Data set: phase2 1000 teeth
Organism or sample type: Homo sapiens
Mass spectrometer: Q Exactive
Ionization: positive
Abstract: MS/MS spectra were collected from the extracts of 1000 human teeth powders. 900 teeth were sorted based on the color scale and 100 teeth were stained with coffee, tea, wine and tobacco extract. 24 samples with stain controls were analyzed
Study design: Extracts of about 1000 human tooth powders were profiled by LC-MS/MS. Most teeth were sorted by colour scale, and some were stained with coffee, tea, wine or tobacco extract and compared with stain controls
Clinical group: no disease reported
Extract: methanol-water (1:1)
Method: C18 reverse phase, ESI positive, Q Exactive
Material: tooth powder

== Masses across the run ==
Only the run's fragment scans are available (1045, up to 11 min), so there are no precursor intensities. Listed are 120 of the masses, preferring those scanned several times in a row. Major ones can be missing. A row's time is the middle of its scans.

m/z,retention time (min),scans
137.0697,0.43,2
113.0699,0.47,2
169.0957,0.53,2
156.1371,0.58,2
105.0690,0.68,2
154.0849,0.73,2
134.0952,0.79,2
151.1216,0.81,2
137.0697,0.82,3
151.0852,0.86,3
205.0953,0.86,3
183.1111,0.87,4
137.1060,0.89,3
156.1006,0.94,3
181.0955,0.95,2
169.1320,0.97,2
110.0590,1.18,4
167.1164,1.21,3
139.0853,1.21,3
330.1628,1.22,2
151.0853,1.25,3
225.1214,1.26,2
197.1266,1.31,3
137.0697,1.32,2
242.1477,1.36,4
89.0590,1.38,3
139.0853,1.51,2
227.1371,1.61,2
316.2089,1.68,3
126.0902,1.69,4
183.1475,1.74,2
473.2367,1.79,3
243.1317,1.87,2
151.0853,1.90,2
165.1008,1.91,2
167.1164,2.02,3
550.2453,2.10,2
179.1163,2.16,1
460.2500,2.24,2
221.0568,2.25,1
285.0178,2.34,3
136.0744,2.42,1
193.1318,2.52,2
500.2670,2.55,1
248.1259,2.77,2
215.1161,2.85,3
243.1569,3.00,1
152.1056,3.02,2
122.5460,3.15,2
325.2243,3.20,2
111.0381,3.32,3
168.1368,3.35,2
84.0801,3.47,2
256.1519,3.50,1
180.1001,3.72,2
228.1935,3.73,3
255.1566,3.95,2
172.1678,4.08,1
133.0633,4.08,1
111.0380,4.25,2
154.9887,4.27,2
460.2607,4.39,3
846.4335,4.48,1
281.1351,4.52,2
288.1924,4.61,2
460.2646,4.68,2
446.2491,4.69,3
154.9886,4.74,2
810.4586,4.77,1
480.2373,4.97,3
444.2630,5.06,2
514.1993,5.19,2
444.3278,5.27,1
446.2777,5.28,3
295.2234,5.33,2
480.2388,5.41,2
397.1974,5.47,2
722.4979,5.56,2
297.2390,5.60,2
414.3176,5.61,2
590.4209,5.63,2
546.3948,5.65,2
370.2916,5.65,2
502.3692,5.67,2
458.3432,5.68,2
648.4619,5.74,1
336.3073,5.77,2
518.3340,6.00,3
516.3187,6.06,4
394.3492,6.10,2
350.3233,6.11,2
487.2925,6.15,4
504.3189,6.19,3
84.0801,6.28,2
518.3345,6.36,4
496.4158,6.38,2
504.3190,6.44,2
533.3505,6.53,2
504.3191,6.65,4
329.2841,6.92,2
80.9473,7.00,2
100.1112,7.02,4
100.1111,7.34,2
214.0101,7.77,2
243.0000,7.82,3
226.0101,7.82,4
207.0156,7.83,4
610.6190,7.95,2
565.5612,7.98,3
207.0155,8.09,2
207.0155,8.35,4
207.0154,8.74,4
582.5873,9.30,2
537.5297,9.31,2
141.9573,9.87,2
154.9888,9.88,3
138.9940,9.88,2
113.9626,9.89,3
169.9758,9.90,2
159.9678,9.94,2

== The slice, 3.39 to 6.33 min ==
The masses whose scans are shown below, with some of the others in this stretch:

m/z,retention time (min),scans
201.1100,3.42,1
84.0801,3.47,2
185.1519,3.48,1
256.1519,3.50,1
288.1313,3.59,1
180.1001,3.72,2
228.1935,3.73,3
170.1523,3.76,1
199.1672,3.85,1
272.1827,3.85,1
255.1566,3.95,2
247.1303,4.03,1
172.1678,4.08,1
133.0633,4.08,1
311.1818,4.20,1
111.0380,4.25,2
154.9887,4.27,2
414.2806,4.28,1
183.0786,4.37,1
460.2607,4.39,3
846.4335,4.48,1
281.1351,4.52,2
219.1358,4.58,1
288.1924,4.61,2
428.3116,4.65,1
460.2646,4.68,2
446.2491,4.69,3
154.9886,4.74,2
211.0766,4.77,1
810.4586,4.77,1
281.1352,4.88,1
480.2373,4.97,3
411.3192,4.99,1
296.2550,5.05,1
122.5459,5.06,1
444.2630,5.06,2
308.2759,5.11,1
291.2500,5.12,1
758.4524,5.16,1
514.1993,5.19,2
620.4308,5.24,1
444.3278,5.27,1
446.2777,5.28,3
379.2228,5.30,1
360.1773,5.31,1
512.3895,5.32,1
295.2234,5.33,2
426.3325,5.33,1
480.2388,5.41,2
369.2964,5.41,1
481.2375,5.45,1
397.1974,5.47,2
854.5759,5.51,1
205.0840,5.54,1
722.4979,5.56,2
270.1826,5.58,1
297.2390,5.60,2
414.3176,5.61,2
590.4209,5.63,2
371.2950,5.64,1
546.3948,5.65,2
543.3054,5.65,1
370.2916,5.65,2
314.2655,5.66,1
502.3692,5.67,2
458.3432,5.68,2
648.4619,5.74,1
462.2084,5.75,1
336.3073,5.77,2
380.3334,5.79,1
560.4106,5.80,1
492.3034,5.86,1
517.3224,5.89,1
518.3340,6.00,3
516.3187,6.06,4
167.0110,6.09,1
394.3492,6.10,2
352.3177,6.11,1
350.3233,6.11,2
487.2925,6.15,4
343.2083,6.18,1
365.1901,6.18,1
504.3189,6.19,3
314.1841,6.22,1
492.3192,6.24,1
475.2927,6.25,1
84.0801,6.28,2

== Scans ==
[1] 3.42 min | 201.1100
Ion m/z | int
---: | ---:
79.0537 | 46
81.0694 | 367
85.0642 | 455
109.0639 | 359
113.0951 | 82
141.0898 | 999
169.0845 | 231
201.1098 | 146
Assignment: Composition C10H17O4+; not identified further.
Fragment ions:
  m/z 79.0537 C6H7+
  m/z 81.0694 C6H9+
  m/z 85.0642 C5H9O+
  m/z 109.0639 C7H9O+ (loss of C3H8O3)
  m/z 113.0951 C7H13O+ (loss of C3H4O3)
  m/z 141.0898 C8H13O2+ (loss of C2H4O2)
  m/z 169.0845 C9H13O3+ (loss of CH4O)
  m/z 201.1098 C10H17O4+ (precursor)

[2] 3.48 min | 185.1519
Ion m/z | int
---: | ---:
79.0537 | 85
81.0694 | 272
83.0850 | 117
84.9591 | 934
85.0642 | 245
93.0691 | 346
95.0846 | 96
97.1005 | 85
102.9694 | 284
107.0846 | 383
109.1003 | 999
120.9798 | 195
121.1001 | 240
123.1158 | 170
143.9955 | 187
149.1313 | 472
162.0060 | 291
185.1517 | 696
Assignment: Likely formula C11H20O2 ([M+H]+, ion C11H21O2+).
Fragment ions:
  m/z 79.0537 C6H7+
  m/z 81.0694 C6H9+
  m/z 83.0850 C6H11+
  m/z 85.0642 C5H9O+
  m/z 93.0691 C7H9+
  m/z 95.0846 C7H11+ (loss of C4H10O2)
  m/z 97.1005 C7H13+ (loss of C4H8O2)
  m/z 107.0846 C8H11+
  m/z 109.1003 C8H13+ (loss of C3H8O2)
  m/z 121.1001 C9H13+
  m/z 123.1158 C9H15+ (loss of C2H6O2)
  m/z 149.1313 C11H17+ (loss of 2 H2O)
  m/z 185.1517 C11H21O2+ (precursor)

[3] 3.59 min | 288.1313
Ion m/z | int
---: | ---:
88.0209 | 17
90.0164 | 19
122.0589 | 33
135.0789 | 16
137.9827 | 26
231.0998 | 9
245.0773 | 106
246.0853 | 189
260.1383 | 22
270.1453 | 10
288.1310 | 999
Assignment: Tentative composition C15H18N3O3+.
Fragment ions:
  m/z 122.0589 C7H8NO+
  m/z 135.0789 C9H11O+
  m/z 231.0998 C14H15O3+ (loss of CH3N3)
  m/z 245.0773 C12H11N3O3+•
  m/z 246.0853 C12H12N3O3+ (loss of C3H6)
  m/z 260.1383 C14H18N3O2+ (loss of CO)
  m/z 288.1310 C15H18N3O3+ (precursor)

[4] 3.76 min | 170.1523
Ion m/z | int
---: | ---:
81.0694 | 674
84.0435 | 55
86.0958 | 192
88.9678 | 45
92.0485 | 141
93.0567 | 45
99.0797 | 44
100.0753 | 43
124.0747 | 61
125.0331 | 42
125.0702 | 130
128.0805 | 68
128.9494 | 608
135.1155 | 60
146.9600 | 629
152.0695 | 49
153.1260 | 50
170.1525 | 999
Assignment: Composition C10H20NO+; not identified further. This scan alone may not settle the call.

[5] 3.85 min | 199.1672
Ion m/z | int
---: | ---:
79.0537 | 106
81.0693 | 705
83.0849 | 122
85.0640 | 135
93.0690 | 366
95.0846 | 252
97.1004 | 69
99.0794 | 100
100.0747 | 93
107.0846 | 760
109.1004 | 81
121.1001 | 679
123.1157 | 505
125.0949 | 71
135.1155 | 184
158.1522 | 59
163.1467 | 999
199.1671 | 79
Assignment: Composition C12H23O2+; not identified further.
Fragment ions:
  m/z 79.0537 C6H7+
  m/z 81.0693 C6H9+
  m/z 83.0849 C6H11+
  m/z 85.0640 C5H9O+
  m/z 93.0690 C7H9+
  m/z 95.0846 C7H11+
  m/z 97.1004 C7H13+
  m/z 99.0794 C6H11O+
  m/z 107.0846 C8H11+
  m/z 109.1004 C8H13+ (loss of C4H10O2)
  m/z 121.1001 C9H13+
  m/z 123.1157 C9H15+ (loss of C3H8O2)
  m/z 125.0949 C8H13O+ (loss of C4H10O)
  m/z 135.1155 C10H15+
  m/z 163.1467 C12H19+ (loss of 2 H2O)
  m/z 199.1671 C12H23O2+ (precursor)

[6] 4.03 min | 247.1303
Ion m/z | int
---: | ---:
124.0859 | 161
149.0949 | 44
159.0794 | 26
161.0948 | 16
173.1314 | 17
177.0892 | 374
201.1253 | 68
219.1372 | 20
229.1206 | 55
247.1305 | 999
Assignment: Composition C15H19O3+; not identified further.
Fragment ions:
  m/z 149.0949 C10H13O+ (loss of C5H6O2)
  m/z 159.0794 C11H11O+ (loss of C4H8O2)
  m/z 161.0948 C11H13O+ (loss of C4H6O2)
  m/z 173.1314 C13H17+ (loss of C2H2O3)
  m/z 177.0892 C11H13O2+ (loss of C4H6O)
  m/z 201.1253 C14H17O+ (loss of CH2O2)
  m/z 229.1206 C15H17O2+ (loss of H2O)
  m/z 247.1305 C15H19O3+ (precursor)

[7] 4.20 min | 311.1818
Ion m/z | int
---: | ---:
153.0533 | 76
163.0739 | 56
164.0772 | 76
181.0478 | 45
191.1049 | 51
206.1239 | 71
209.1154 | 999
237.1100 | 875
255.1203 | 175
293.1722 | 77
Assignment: Tentative composition C17H27O5+.
Fragment ions:
  m/z 153.0533 C8H9O3+
  m/z 163.0739 C10H11O2+
  m/z 181.0478 C9H9O4+
  m/z 191.1049 C12H15O2+
  m/z 209.1154 C12H17O3+
  m/z 237.1100 C13H17O4+ (loss of C4H10O)
  m/z 255.1203 C13H19O5+ (loss of C4H8)
  m/z 293.1722 C17H25O4+ (loss of H2O)

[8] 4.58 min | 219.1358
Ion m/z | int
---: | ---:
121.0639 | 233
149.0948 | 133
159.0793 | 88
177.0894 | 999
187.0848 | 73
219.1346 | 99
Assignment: Composition C14H19O2+; not identified further.
Fragment ions:
  m/z 121.0639 C8H9O+ (loss of C6H10O)
  m/z 149.0948 C10H13O+ (loss of C4H6O)
  m/z 159.0793 C11H11O+ (loss of C3H8O)
  m/z 177.0894 C11H13O2+ (loss of C3H6)
  m/z 219.1346 C14H19O2+ (precursor)

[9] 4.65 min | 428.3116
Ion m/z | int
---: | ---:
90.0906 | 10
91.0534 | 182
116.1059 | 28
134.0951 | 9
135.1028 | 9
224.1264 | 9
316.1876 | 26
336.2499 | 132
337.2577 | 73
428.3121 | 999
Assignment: Composition C27H42NO3+; not identified further.
Fragment ions:
  m/z 90.0906 C4H12NO+
  m/z 91.0534 C7H7+
  m/z 116.1059 C6H14NO+
  m/z 134.0951 C9H12N+
  m/z 224.1264 C12H18NO3+
  m/z 316.1876 C19H26NO3+
  m/z 336.2499 C20H34NO3+ (loss of C7H8)
  m/z 337.2577 C20H35NO3+•
  m/z 428.3121 C27H42NO3+ (precursor)

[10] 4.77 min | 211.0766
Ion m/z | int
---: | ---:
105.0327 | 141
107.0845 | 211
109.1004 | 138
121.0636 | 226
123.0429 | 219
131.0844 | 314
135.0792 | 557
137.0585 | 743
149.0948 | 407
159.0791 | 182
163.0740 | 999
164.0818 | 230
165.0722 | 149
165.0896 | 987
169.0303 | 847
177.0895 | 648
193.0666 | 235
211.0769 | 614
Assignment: Likely formula C11H14O2S ([M+H]+, ion C11H15O2S+).
Fragment ions:
  m/z 105.0327 C7H5O+
  m/z 107.0845 C8H11+
  m/z 109.1004 C8H13+
  m/z 121.0636 C8H9O+ (loss of C3H6OS)
  m/z 123.0429 C7H7O2+ (loss of C4H8S)
  m/z 131.0844 C10H11+ (loss of CH4O2S)
  m/z 135.0792 C9H11O+ (loss of C2H4OS)
  m/z 137.0585 C8H9O2+ (loss of C3H6S)
  m/z 149.0948 C10H13O+ (loss of CH2OS)
  m/z 159.0791 C11H11O+
  m/z 163.0740 C10H11O2+ (loss of CH4S)
  m/z 164.0818 C10H12O2+•
  m/z 165.0722 C10H13S+ (loss of CH2O2)
  m/z 165.0896 C10H13O2+ (loss of CH2S)
  m/z 169.0303 C8H9O2S+ (loss of C3H6)
  m/z 177.0895 C11H13O2+ (loss of H2S)
  m/z 193.0666 C11H13OS+ (loss of H2O)
  m/z 211.0769 C11H15O2S+ (precursor)
Chance of each structure for C11H14O2S [M+H]+:
  0.15 Lopac-T-9567, C=CC(C)=CC1(C)SC(=O)C(C)=C1O
  0.85 something else

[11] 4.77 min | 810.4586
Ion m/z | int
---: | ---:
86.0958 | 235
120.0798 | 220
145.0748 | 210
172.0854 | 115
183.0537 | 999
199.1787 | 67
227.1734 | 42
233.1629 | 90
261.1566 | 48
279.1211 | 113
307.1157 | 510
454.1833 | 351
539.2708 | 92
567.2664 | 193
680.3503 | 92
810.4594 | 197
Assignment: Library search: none. Formula: undetermined. Low-mass fragments fit 172.0854 C10H10N3+, 145.0748 C9H9N2+, 120.0798 C8H10N+, 86.0958 C5H12N+. Commonly read as 120.0798 (phenylalanine immonium), 86.0958 (leucine or isoleucine immonium), though other structures fit.

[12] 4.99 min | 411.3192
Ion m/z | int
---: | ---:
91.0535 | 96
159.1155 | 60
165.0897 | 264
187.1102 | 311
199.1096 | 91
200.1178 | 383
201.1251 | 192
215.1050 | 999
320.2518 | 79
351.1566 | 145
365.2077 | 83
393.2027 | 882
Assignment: Tentative composition C23H43N2O4+. This scan alone may not settle the call.
Fragment ions:
  m/z 91.0535 C7H7+
  m/z 159.1155 C12H15+
  m/z 165.0897 C10H13O2+
  m/z 187.1102 C13H15O+
  m/z 199.1096 C14H15O+
  m/z 200.1178 C14H16O+•
  m/z 201.1251 C14H17O+
  m/z 215.1050 C14H15O2+

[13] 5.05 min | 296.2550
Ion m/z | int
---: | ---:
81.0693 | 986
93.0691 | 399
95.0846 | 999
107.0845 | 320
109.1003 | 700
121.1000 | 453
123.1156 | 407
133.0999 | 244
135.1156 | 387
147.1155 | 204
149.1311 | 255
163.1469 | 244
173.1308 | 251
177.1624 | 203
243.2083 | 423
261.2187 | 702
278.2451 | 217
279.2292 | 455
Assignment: Composition C18H34NO2+; not identified further.
Fragment ions:
  m/z 81.0693 C6H9+
  m/z 93.0691 C7H9+
  m/z 95.0846 C7H11+
  m/z 107.0845 C8H11+
  m/z 109.1003 C8H13+
  m/z 121.1000 C9H13+
  m/z 123.1156 C9H15+
  m/z 133.0999 C10H13+
  m/z 135.1156 C10H15+
  m/z 147.1155 C11H15+
  m/z 149.1311 C11H17+
  m/z 163.1469 C12H19+
  m/z 177.1624 C13H21+
  m/z 243.2083 C18H27+ (loss of 2 H2O + NH3)
  m/z 261.2187 C18H29O+ (loss of H2O + NH3)
  m/z 278.2451 C18H32NO+ (loss of H2O)
  m/z 279.2292 C18H31O2+ (loss of NH3)

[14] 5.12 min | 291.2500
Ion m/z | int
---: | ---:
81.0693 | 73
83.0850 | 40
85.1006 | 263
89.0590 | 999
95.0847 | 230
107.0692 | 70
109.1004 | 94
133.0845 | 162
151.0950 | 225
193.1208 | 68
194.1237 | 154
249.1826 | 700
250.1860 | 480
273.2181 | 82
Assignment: [M+H]+ of C16H34O4; a weak lead is 2-[2-(2-decoxyethoxy)ethoxy]ethanol, CCCCCCCCCCOCCOCCOCCO or something close to it. Class: Organooxygen compounds.
Fragment ions:
  m/z 81.0693 C6H9+
  m/z 83.0850 C6H11+
  m/z 85.1006 C6H13+
  m/z 95.0847 C7H11+
  m/z 107.0692 C4H11O3+
  m/z 109.1004 C8H13+
  m/z 151.0950 C6H15O4+

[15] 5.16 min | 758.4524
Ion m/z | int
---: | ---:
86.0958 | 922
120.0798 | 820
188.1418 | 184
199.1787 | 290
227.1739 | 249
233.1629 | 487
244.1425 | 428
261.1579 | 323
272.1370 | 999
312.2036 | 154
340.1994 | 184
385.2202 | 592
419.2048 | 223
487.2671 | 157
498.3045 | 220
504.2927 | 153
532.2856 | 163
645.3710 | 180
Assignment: Likely formula C42H59N7O6 ([M+H]+, ion C42H60N7O6+). Class: Carboxylic acids and derivatives.
Fragment ions:
  m/z 86.0958 C5H12N+
  m/z 120.0798 C8H10N+
  m/z 188.1418 C13H18N+
  m/z 199.1787 C11H23N2O+
  m/z 227.1739 C12H23N2O2+
  m/z 233.1629 C14H21N2O+
  m/z 244.1425 C14H18N3O+
  m/z 261.1579 C15H21N2O2+
  m/z 272.1370 C15H18N3O2+
  m/z 312.2036 C19H26N3O+
  m/z 340.1994 C20H26N3O2+
  m/z 385.2202 C21H29N4O3+
  m/z 419.2048 C24H27N4O3+
  m/z 487.2671 C29H35N4O3+
  m/z 498.3045 C27H40N5O4+
  m/z 504.2927 C29H38N5O3+
  m/z 645.3710 C36H49N6O5+

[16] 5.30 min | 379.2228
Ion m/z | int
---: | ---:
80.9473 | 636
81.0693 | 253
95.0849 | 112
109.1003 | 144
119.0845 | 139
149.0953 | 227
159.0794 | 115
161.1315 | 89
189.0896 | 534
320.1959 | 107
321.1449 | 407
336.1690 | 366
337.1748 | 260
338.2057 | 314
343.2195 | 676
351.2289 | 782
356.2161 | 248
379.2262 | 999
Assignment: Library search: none. Formula: undetermined. Precursor loses CO to 351.2289. Low-mass fragments fit 161.1315 C12H17+, 149.0953 C10H13O+, 119.0845 C9H11+, 109.1003 C8H13+, 95.0849 C7H11+, 81.0693 C6H9+.

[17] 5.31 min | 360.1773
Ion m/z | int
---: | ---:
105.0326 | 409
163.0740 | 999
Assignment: Composition C20H26NO5+; not identified further. Class: Benzene and substituted derivatives.
Fragment ions:
  m/z 105.0326 C7H5O+
  m/z 163.0740 C10H11O2+

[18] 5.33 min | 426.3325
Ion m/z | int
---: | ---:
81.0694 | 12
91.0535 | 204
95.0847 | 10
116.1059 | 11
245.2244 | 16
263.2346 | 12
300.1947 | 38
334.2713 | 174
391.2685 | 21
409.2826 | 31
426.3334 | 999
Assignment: Likely formula C28H44NO2 ([M]+, ion C28H44NO2+). Class: Benzene and substituted derivatives.
Fragment ions:
  m/z 81.0694 C6H9+
  m/z 91.0535 C7H7+
  m/z 95.0847 C7H11+
  m/z 116.1059 C6H14NO+
  m/z 245.2244 C18H29+
  m/z 263.2346 C18H31O+
  m/z 334.2713 C21H36NO2+ (loss of C7H8)
  m/z 426.3334 C28H44NO2+ (precursor)
Chance of each structure for C28H44NO2 [M]+:
  0.15 UNII-NJX1653L36, Cc1cc(C(C)(C)CC(C)(C)C)ccc1OCCOCC[N+](C)(C)Cc1ccccc1
  0.04 Methylbenzethonium, Cc1cc(OCCOCC[N+](C)(C)Cc2ccccc2)ccc1C(C)(C)CC(C)(C)C
  0.81 something else

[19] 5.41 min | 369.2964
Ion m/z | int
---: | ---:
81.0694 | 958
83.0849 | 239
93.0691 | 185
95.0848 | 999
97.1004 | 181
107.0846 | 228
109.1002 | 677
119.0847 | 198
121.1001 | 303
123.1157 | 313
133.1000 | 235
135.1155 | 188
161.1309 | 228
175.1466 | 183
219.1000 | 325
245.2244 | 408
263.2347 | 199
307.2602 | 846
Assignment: Likely formula C22H40O4 ([M+H]+, ion C22H41O4+). Class: Fatty Acyls.
Fragment ions:
  m/z 81.0694 C6H9+
  m/z 83.0849 C6H11+
  m/z 93.0691 C7H9+
  m/z 95.0848 C7H11+
  m/z 97.1004 C7H13+
  m/z 107.0846 C8H11+
  m/z 109.1002 C8H13+
  m/z 119.0847 C9H11+
  m/z 121.1001 C9H13+
  m/z 123.1157 C9H15+
  m/z 133.1000 C10H13+
  m/z 135.1155 C10H15+
  m/z 161.1309 C12H17+
  m/z 175.1466 C13H19+
  m/z 263.2347 C18H31O+
  m/z 307.2602 C20H35O2+ (loss of C2H6O2)
Chance of each structure:
  0.44 2-(2-hydroxyethoxy)ethyl (9Z,12Z)-octadeca-9,12-dienoate, CCCCCC=CCC=CCCCCCCCC(=O)OCCOCCO as [M+H]+
  0.03 2-(2-hydroxyethoxy)ethyl (Z,12R)-12-hydroxyoctadec-9-enoate, CCCCCCC(O)CC=CCCCCCCCC(=O)OCCOCCO as [M+H-H2O]+
  0.53 something else

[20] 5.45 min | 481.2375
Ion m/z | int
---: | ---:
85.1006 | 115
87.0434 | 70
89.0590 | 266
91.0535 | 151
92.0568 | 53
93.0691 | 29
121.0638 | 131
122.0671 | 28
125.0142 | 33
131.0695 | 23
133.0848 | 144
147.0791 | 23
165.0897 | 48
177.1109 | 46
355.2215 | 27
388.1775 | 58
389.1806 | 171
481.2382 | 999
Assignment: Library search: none. Formula: undetermined. Low-mass fragments fit 133.0848 C6H13O3+, 131.0695 C6H11O3+, 121.0638 C8H9O+, 93.0691 C7H9+, 91.0535 C7H7+, 89.0590 C4H9O2+, 87.0434 C4H7O2+, 85.1006 C6H13+. Commonly read as 133.0848 (polyethylene glycol unit), 91.0535 (benzyl or tropylium), 89.0590 (polyethylene glycol unit), though other structures fit.

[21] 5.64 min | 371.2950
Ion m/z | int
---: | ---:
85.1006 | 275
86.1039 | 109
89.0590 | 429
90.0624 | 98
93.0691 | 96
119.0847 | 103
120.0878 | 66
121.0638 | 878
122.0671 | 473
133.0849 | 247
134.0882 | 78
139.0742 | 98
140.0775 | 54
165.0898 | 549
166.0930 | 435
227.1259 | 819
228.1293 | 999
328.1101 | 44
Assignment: Likely formula C21H36O4 ([M+NH4]+, ion C21H40NO4+). The selected precursor is its M+1 isotope peak.

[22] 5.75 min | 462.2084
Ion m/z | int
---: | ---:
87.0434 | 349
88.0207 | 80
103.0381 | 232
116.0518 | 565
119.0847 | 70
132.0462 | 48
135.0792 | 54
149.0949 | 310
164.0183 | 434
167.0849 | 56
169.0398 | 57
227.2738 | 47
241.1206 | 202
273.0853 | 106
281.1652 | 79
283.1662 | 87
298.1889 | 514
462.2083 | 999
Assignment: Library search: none. Formula: undetermined. Low-mass fragments fit 167.0849 C13H11+, 149.0949 C10H13O+, 135.0792 C9H11O+, 119.0847 C9H11+, 103.0381 C4H7O3+, 87.0434 C4H7O2+.

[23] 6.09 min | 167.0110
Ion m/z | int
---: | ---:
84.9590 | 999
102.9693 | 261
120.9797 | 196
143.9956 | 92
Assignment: Likely inorganic or metal-containing ion.

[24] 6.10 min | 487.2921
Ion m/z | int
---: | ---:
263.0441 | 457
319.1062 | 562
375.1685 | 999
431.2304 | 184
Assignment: [M+H]+ of C29H43O4P; best candidate, uncertain: CC(C)(C)c1cc2c(c(C(C)(C)C)c1)OP(=O)(O)Oc1c(cc(C(C)(C)C)cc1C(C)(C)C)C2. Class: Organic phosphoric acids and derivatives.
Fragment ions:
  m/z 263.0441 C13H12O4P+
  m/z 319.1062 C17H20O4P+
  m/z 375.1685 C21H28O4P+
  m/z 431.2304 C25H36O4P+ (loss of C4H8)
Chance of each structure for C29H43O4P [M+H]+:
  0.54 CC(C)(C)c1cc2c(c(C(C)(C)C)c1)OP(=O)(O)Oc1c(cc(C(C)(C)C)cc1C(C)(C)C)C2
  0.04 CC(C)(C)c1ccc2c(C(C)(C)C)c1Cc1c(C(C)(C)C)ccc(c1C(C)(C)C)OP(=O)(O)O2
  0.04 COP1(=O)Oc2c(cc(C(C)(C)C)cc2C(C)(C)C)-c2cc(C(C)(C)C)cc(C(C)(C)C)c2O1
  0.04 CC(C)(C)c1cc2c(c(C(C)(C)C)c1)Cc1c(cc(C(C)(C)C)cc1C(C)(C)C)OP(=O)(O)O2
  0.34 something else

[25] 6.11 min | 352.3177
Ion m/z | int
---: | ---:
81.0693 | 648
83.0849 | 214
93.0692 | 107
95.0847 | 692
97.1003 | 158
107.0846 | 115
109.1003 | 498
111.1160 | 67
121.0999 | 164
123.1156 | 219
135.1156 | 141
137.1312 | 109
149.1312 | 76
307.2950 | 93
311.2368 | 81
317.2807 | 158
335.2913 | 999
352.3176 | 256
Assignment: Tentatively the lipid FA 22:3 (C22H38O2, [M+NH4]+).
Fragment ions:
  m/z 81.0693 C6H9+
  m/z 83.0849 C6H11+
  m/z 93.0692 C7H9+
  m/z 95.0847 C7H11+
  m/z 97.1003 C7H13+
  m/z 107.0846 C8H11+
  m/z 109.1003 C8H13+
  m/z 111.1160 C8H15+
  m/z 121.0999 C9H13+
  m/z 123.1156 C9H15+
  m/z 135.1156 C10H15+
  m/z 137.1312 C10H17+
  m/z 149.1312 C11H17+
  m/z 317.2807 C22H37O+ (loss of H2O + NH3)
  m/z 335.2913 C22H39O2+ (loss of NH3)
  m/z 352.3176 C22H42NO2+ (precursor)

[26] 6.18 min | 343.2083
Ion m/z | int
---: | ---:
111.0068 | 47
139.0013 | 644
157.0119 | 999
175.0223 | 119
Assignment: [M+H]+ of C18H30O6; a weak lead is tributyl (Z)-prop-1-ene-1,2,3-tricarboxylate, CCCCOC(=O)C=C(CC(=O)OCCCC)C(=O)OCCCC or something close to it. Class: Carboxylic acids and derivatives.
Fragment ions:
  m/z 111.0068 C5H3O3+
  m/z 157.0119 C6H5O5+
  m/z 175.0223 C6H7O6+

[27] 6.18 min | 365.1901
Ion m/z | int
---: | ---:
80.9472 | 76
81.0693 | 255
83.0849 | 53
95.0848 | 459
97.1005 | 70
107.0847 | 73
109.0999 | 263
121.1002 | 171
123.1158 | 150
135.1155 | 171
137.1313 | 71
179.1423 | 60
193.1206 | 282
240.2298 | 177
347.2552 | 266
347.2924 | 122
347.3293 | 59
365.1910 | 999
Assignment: Elutes with scan 26, and together they fit one molecule, C18H30O6, as [M+H]+ there and [M+Na]+ here. So this ion is probably C18H30NaO6+.
Fragment ions:
  m/z 81.0693 C6H9+
  m/z 83.0849 C6H11+
  m/z 95.0848 C7H11+
  m/z 97.1005 C7H13+
  m/z 107.0847 C8H11+
  m/z 109.0999 C8H13+
  m/z 121.1002 C9H13+
  m/z 123.1158 C9H15+
  m/z 135.1155 C10H15+
  m/z 137.1313 C10H17+
  m/z 179.1423 C12H19O+
  m/z 193.1206 C12H17O2+
  m/z 365.1910 C18H30NaO6+ (precursor)

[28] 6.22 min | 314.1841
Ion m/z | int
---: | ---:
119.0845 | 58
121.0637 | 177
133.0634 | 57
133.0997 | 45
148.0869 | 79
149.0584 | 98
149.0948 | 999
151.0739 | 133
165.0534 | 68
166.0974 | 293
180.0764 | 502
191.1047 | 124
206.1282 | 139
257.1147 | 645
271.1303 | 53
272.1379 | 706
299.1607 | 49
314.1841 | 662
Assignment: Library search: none. Formula candidates: C18H24N3O2+, score 0.22. Precursor loses C3H6 to 272.1379. Low-mass fragments fit 149.0948 C10H13O+, 121.0637 C8H9O+, 119.0845 C9H11+.

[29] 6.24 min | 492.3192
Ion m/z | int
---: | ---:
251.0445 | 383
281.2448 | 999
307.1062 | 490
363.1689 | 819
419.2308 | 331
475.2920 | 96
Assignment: Likely formula C28H43O4P ([M+NH4]+, ion C28H47NO4P+).
Fragment ions:
  m/z 251.0445 C12H12O4P+
  m/z 307.1062 C16H20O4P+
  m/z 363.1689 C20H28O4P+
  m/z 419.2308 C24H36O4P+ (loss of C4H11N)
  m/z 475.2920 C28H44O4P+ (loss of NH3)
Chance of each structure for C28H43O4P [M+NH4]+:
  0.45 bis(2,4-ditert-butylphenyl) hydrogen phosphate, CC(C)(C)c1ccc(OP(=O)(O)Oc2ccc(C(C)(C)C)cc2C(C)(C)C)c(C(C)(C)C)c1
  0.06 bis(2,6-ditert-butylphenyl) hydrogen phosphate, CC(C)(C)c1cccc(C(C)(C)C)c1OP(=O)(O)Oc1c(C(C)(C)C)cccc1C(C)(C)C
  0.03 bis(3,5-ditert-butylphenyl) hydrogen phosphate, CC(C)(C)c1cc(OP(=O)(O)Oc2cc(C(C)(C)C)cc(C(C)(C)C)c2)cc(C(C)(C)C)c1
  0.46 something else

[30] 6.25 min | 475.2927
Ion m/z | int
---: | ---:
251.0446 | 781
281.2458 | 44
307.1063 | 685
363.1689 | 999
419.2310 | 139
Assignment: Comes out with scan 29, and the two masses fit one molecule, C28H43O4P, as [M+NH4]+ there and [M+H]+ here. [M+H]+ of C28H43O4P; best candidate, uncertain: bis(2,4-ditert-butylphenyl) hydrogen phosphate, CC(C)(C)c1ccc(OP(=O)(O)Oc2ccc(C(C)(C)C)cc2C(C)(C)C)c(C(C)(C)C)c1. Class: Organic phosphoric acids and derivatives.
Fragment ions:
  m/z 251.0446 C12H12O4P+
  m/z 307.1063 C16H20O4P+
  m/z 363.1689 C20H28O4P+
  m/z 419.2310 C24H36O4P+ (loss of C4H8)
Chance of each structure for C28H43O4P [M+H]+:
  0.51 bis(2,4-ditert-butylphenyl) hydrogen phosphate, CC(C)(C)c1ccc(OP(=O)(O)Oc2ccc(C(C)(C)C)cc2C(C)(C)C)c(C(C)(C)C)c1
  0.49 something else

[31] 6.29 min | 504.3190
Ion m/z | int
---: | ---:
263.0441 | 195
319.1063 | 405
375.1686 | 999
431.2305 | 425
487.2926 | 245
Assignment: Appears at about the same time as scan 24, and together they fit one molecule, C29H43O4P, as [M+H]+ there and [M+NH4]+ here. [M+NH4]+ of C29H43O4P; best candidate, uncertain: CC(C)(C)c1cc2c(c(C(C)(C)C)c1)OP(=O)(O)Oc1c(cc(C(C)(C)C)cc1C(C)(C)C)C2.
Fragment ions:
  m/z 263.0441 C13H12O4P+
  m/z 319.1063 C17H20O4P+
  m/z 375.1686 C21H28O4P+
  m/z 431.2305 C25H36O4P+ (loss of C4H11N)
  m/z 487.2926 C29H44O4P+ (loss of NH3)
Chance of each structure for C29H43O4P [M+NH4]+:
  0.63 CC(C)(C)c1cc2c(c(C(C)(C)C)c1)OP(=O)(O)Oc1c(cc(C(C)(C)C)cc1C(C)(C)C)C2
  0.37 something else

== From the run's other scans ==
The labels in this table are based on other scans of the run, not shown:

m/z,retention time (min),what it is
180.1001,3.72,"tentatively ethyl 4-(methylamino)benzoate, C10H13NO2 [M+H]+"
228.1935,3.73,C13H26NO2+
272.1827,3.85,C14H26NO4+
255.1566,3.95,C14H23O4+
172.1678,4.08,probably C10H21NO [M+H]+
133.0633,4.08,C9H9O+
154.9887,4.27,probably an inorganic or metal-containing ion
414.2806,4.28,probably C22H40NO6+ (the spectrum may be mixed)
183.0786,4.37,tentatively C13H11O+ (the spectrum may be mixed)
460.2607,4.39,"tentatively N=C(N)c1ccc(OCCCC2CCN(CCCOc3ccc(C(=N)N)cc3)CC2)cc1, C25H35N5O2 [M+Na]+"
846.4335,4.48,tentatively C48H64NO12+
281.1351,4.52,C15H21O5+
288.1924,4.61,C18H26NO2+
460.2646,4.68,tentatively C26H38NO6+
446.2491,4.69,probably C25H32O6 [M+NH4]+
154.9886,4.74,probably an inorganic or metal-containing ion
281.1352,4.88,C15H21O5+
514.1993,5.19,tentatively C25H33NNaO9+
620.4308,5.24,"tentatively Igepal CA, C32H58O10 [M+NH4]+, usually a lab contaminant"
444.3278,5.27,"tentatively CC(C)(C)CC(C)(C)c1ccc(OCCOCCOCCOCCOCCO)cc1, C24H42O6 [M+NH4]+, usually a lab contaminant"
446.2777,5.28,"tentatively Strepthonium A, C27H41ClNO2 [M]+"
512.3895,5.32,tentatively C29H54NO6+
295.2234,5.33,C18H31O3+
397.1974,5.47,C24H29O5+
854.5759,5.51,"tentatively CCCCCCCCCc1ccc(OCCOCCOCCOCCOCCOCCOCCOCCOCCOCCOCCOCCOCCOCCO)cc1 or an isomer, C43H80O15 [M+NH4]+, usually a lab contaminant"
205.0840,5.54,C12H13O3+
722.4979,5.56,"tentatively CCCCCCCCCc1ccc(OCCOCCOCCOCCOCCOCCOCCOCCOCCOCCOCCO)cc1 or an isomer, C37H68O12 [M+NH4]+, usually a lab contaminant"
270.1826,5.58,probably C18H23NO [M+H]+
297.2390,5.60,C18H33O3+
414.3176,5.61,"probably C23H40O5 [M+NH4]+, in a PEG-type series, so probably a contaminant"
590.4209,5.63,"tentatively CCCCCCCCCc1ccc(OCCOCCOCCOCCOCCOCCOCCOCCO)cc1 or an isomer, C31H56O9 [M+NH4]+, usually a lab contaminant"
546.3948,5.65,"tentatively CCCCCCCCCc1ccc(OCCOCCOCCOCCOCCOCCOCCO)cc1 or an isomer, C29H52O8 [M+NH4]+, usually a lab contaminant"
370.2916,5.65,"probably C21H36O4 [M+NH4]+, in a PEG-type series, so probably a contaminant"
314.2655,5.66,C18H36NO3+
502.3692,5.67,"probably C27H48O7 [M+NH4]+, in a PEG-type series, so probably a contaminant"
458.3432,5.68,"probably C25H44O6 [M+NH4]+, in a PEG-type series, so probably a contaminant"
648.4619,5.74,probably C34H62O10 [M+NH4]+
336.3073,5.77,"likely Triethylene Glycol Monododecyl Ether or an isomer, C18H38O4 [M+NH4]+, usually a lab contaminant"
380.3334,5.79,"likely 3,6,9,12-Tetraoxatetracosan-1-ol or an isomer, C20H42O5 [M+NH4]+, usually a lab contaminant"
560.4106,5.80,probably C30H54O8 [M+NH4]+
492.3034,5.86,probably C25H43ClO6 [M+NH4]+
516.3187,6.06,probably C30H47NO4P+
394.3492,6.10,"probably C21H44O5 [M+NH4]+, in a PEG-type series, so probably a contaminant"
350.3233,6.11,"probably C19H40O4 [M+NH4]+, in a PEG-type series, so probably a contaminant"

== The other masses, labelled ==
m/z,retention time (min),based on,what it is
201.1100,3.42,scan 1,C10H17O4+
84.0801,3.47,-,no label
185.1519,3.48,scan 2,probably C11H20O2 [M+H]+
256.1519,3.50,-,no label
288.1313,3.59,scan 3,tentatively C15H18N3O3+
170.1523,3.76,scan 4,probably C10H20NO+
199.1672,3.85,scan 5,C12H23O2+
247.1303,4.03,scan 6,C15H19O3+
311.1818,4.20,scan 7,tentatively C17H27O5+
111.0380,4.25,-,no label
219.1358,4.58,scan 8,C14H19O2+
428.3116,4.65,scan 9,C27H42NO3+
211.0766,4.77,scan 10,probably C11H14O2S [M+H]+
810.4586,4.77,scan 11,no label
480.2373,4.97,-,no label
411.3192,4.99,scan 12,tentatively C23H43N2O4+
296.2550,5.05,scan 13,C18H34NO2+
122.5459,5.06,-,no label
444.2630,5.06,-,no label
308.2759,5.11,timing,"probably [M+NH4]+ of the molecule that gives 291.2500 (tentatively 2-[2-(2-decoxyethoxy)ethoxy]ethanol or an isomer), usually a lab contaminant"
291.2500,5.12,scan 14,"tentatively 2-[2-(2-decoxyethoxy)ethoxy]ethanol or an isomer, C16H34O4 [M+H]+, usually a lab contaminant"
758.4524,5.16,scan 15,probably C42H59N7O6 [M+H]+
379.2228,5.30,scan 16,no label
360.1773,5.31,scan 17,C20H26NO5+
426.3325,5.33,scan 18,probably C28H44NO2 [M]+
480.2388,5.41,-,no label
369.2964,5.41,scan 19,probably C22H40O4 [M+H]+
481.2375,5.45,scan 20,no label
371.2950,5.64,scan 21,perhaps an isotope peak of C21H40NO4+
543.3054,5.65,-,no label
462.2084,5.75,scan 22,no label
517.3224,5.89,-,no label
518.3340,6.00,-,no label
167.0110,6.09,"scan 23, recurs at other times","probably an inorganic or metal-containing ion (perhaps background, or a peak's tail)"
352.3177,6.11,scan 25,"tentatively FA 22:3, C22H38O2 [M+NH4]+"
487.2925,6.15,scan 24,"tentatively CC(C)(C)c1cc2c(c(C(C)(C)C)c1)OP(=O)(O)Oc1c(cc(C(C)(C)C)cc1C(C)(C)C)C2, C29H43O4P [M+H]+, usually a lab contaminant"
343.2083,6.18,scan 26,"tentatively tributyl (Z)-prop-1-ene-1,2,3-tricarboxylate or an isomer, C18H30O6 [M+H]+, usually a lab contaminant"
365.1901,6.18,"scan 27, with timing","probably [M+Na]+ of the molecule that gives 343.2083 (tentatively tributyl (Z)-prop-1-ene-1,2,3-tricarboxylate or an isomer), usually a lab contaminant"
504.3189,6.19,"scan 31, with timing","probably [M+NH4]+ of the molecule that gives 487.2925 (C29H43O4P), usually a lab contaminant"
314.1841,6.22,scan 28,no label
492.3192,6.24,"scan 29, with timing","probably [M+NH4]+ of the molecule that gives 475.2927 (C28H43O4P), usually a lab contaminant"
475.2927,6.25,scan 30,"tentatively bis(2,4-ditert-butylphenyl) hydrogen phosphate, C28H43O4P [M+H]+, usually a lab contaminant"
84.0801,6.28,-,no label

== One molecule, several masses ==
- At 5.12 min, 2 masses probably come from one molecule, tentatively 2-[2-(2-decoxyethoxy)ethoxy]ethanol or an isomer (C16H34O4), usually a lab contaminant: 291.2500 [M+H]+ and 308.2759 [M+NH4]+.
- At 6.15 min, 2 masses probably come from one molecule, tentatively CC(C)(C)c1cc2c(c(C(C)(C)C)c1)OP(=O)(O)Oc1c(cc(C(C)(C)C)cc1C(C)(C)C)C2 (C29H43O4P), usually a lab contaminant: 487.2925 [M+H]+ and 504.3189 [M+NH4]+.
- At 6.18 min, 2 masses probably come from one molecule, tentatively tributyl (Z)-prop-1-ene-1,2,3-tricarboxylate or an isomer (C18H30O6), usually a lab contaminant: 343.2083 [M+H]+ and 365.1901 [M+Na]+.
- At 6.25 min, 2 masses probably come from one molecule, tentatively bis(2,4-ditert-butylphenyl) hydrogen phosphate (C28H43O4P), usually a lab contaminant: 475.2927 [M+H]+ and 492.3192 [M+NH4]+.